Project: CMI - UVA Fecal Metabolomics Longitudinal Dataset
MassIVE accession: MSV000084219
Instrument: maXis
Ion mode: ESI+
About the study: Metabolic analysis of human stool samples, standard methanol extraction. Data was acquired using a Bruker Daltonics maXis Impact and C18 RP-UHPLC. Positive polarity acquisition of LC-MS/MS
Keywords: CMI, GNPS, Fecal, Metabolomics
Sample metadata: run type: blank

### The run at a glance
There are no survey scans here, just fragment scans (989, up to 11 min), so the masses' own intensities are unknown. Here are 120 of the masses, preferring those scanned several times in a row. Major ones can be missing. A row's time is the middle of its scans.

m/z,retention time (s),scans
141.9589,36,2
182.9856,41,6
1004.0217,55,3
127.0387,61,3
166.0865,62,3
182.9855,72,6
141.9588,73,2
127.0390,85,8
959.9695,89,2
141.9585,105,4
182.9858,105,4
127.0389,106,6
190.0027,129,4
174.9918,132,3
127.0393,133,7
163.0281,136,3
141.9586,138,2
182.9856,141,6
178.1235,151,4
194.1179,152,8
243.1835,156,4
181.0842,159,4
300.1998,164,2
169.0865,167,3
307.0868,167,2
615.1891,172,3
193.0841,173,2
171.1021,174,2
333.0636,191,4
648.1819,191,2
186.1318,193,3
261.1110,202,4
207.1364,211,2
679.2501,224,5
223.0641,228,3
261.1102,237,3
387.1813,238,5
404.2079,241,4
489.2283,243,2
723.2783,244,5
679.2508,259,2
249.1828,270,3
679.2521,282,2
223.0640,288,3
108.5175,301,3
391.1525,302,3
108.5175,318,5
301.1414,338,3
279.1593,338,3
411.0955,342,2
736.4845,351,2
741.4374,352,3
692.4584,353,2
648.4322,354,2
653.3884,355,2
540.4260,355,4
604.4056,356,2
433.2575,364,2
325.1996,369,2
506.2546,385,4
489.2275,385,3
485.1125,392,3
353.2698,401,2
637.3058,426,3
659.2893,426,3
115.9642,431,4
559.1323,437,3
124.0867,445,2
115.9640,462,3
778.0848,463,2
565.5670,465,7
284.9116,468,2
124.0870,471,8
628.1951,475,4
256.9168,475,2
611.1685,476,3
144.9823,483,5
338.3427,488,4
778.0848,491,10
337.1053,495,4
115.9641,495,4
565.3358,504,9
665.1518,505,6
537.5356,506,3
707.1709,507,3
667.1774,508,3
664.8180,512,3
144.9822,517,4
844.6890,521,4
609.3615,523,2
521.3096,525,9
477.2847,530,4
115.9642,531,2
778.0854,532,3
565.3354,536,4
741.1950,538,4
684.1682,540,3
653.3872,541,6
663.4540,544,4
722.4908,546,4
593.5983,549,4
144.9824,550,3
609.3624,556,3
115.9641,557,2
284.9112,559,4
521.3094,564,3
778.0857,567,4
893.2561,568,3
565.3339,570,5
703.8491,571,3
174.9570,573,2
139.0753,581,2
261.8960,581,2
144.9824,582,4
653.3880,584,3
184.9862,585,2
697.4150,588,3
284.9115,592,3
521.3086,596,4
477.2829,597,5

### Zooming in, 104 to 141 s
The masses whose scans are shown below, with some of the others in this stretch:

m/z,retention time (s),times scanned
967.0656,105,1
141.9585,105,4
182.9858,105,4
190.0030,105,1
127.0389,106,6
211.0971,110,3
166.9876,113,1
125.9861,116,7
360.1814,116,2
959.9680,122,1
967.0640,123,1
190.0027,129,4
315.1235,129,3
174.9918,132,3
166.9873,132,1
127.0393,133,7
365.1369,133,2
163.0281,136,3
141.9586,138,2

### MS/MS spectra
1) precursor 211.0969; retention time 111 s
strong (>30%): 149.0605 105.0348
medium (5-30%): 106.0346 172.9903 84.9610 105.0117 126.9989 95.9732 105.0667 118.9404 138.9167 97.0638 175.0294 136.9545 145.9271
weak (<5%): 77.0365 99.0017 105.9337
C11H15O4+; most likely C11H14O4 as [M+H]+. No structure assigned. (p = 0.92). Class: Benzene and substituted derivatives.
Chance of each structure for C11H14O4 [M+H]+: 2-(2-Hydroxyethoxy)ethyl benzoate, O=C(OCCOCCO)c1ccccc1 38%; 2-(methoxymethoxy)ethyl benzoate, COCOCCOC(=O)c1ccccc1 23%; other 39%
Fragment ions: 149.0605 = C9H9O2+ (loss of C2H6O2); 97.0638 = C6H9O+

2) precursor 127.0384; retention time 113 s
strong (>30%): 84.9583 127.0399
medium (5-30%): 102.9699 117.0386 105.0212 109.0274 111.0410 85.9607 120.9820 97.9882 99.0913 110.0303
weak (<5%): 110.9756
Reads as inorganic or metal-containing ion. (p = 0.80)

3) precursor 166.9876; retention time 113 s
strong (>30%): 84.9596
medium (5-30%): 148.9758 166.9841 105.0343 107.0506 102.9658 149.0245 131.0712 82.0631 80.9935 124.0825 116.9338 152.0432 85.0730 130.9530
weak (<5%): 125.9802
Reads as inorganic or metal-containing ion. (p = 0.80)

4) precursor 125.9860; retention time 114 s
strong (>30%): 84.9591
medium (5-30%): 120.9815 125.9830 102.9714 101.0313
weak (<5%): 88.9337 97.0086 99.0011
Reads as calcium adduct ion (CaC3H4NO2+). (p = 0.65)

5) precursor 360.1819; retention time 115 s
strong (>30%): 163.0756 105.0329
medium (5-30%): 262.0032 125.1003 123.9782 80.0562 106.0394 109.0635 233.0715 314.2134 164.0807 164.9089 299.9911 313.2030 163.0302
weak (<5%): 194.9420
Best ion formula, uncertain: C20H26NO5+. (p = 0.68).
Fragment ions: 163.0756 = C10H11O2+; 105.0329 = C7H5O+

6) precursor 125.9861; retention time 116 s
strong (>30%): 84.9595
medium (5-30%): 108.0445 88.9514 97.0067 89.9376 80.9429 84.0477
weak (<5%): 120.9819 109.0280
Reads as calcium adduct ion (CaC3H4NO2+). (p = 0.65)

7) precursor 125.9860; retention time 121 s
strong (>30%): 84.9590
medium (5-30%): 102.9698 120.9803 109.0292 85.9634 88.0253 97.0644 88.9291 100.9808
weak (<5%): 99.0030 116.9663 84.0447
Reads as calcium adduct ion (CaC3H4NO2+). (p = 0.65)

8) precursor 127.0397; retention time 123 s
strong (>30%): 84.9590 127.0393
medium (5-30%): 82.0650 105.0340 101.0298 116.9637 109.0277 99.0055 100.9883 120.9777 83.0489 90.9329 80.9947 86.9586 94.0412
Best ion formula, uncertain: C6H7O3+. Some main peaks are unassigned, so the spectrum may be mixed.

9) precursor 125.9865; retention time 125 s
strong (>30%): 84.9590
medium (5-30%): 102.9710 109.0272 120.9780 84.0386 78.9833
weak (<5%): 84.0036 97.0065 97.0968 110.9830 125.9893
Reads as calcium adduct ion (CaC3H4NO2+). This scan alone may not settle the call. (p = 0.87)

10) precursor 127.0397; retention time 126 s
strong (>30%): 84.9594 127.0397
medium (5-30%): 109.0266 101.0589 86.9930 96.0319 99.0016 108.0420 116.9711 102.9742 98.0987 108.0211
The ion is C6H7O3+. Some main peaks are unassigned, so the spectrum may be mixed.

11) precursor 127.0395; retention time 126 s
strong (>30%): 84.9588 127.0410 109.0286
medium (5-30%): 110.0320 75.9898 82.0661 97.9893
Best ion formula, uncertain: C6H7O3+. Some main peaks are unassigned, so the spectrum may be mixed.

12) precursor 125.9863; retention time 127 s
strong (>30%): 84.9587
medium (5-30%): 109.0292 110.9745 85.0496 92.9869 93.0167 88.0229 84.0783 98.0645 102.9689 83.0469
Reads as inorganic or metal-containing ion. (p = 0.80)

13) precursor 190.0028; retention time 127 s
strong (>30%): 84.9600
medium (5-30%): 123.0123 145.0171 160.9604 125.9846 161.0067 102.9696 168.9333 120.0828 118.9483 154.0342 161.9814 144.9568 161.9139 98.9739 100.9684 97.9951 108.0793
Reads as inorganic or metal-containing ion. This scan alone may not settle the call. (p = 0.77)

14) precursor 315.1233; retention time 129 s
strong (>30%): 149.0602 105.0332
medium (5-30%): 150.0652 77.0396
Best ion formula, uncertain: C18H19O5+. Another ion of the same compound would help confirm this. (p = 0.58).
Fragment ions: 149.0602 = C9H9O2+; 105.0332 = C7H5O+; 77.0396 = C6H5+

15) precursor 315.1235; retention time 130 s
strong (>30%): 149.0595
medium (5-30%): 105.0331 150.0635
[M+H]+ of C18H18O5; best candidate, uncertain: Diethylene glycol dibenzoate, O=C(OCCOCCOC(=O)c1ccccc1)c1ccccc1. Another ion of the same compound would help confirm this. (p = 0.52).
Fragment ions: 149.0595 = C9H9O2+; 105.0331 = C7H5O+

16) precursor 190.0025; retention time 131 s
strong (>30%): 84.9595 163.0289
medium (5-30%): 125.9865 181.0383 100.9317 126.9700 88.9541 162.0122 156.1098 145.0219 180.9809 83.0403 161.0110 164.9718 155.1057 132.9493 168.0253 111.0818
Reads as inorganic or metal-containing ion. This scan alone may not settle the call. (p = 0.76)

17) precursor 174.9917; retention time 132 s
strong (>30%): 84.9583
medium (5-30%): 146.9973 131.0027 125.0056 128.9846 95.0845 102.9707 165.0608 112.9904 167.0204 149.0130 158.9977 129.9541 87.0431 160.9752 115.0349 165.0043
Mass differences fit CO to 146.9973, CO2 to 131.0027. No formula scored well. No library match.

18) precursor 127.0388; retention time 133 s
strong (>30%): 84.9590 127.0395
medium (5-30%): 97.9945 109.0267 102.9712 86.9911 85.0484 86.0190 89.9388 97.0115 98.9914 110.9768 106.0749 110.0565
Best ion formula, uncertain: C6H7O3+. Some main peaks are unassigned, so the spectrum may be mixed.

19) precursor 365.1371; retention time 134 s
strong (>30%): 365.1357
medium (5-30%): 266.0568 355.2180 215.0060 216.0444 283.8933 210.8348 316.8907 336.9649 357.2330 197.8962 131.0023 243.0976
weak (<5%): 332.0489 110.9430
Best ion formula, uncertain: C20H22NaO5+. This scan alone may not settle the call.

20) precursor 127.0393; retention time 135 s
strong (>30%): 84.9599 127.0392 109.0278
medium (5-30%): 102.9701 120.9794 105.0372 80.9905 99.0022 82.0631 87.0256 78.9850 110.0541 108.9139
Reads as inorganic or metal-containing ion. (p = 0.80)

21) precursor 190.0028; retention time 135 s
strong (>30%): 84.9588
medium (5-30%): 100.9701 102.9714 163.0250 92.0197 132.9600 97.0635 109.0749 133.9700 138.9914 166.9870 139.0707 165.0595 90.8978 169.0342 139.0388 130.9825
Reads as inorganic or metal-containing ion. This scan alone may not settle the call. (p = 0.77)

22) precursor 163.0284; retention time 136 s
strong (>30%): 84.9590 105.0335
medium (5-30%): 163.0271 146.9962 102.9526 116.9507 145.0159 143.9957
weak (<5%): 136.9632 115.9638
Reads as inorganic or metal-containing ion. (p = 0.80)

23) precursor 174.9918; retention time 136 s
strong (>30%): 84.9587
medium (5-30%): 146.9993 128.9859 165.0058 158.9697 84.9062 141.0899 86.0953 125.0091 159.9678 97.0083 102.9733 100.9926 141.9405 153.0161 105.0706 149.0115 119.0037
Mass differences fit CH2O2 to 128.9859. No formula scored well. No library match.

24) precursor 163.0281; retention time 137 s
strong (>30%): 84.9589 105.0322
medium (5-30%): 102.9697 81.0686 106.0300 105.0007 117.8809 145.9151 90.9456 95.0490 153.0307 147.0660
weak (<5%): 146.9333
Reads as inorganic or metal-containing ion. (p = 0.80)

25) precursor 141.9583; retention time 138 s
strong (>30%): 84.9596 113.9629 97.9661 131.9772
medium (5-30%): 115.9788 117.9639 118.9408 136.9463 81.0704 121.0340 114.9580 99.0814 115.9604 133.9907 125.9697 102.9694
Reads as inorganic or metal-containing ion. (p = 0.80)

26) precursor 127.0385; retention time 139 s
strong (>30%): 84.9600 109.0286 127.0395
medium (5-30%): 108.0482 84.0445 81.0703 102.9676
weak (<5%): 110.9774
Reads as inorganic or metal-containing ion. (p = 0.80)

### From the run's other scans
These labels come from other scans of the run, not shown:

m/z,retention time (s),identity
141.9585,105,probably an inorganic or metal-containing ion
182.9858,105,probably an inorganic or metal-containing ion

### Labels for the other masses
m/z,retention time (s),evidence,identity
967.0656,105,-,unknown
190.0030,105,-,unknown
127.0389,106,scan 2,probably an inorganic or metal-containing ion
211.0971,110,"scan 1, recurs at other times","probably C11H14O4 [M+H]+ (perhaps background, or a peak's tail)"
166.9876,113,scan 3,probably an inorganic or metal-containing ion
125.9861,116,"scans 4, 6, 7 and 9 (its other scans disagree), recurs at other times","probably a calcium adduct ion (perhaps background, or a peak's tail)"
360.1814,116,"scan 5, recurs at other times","tentatively C20H26NO5+ (perhaps background, or a peak's tail)"
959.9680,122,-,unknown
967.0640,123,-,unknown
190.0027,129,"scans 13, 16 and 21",probably an inorganic or metal-containing ion
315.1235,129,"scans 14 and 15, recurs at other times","tentatively Diethylene glycol dibenzoate, C18H18O5 [M+H]+, usually a lab contaminant (perhaps background, or a peak's tail)"
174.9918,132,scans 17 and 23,unknown
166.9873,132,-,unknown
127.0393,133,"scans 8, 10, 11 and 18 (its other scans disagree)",tentatively C6H7O3+ (the spectrum may be mixed)
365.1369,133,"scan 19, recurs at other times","tentatively C20H22NaO5+ (perhaps background, or a peak's tail)"
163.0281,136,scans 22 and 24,probably an inorganic or metal-containing ion
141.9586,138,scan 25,probably an inorganic or metal-containing ion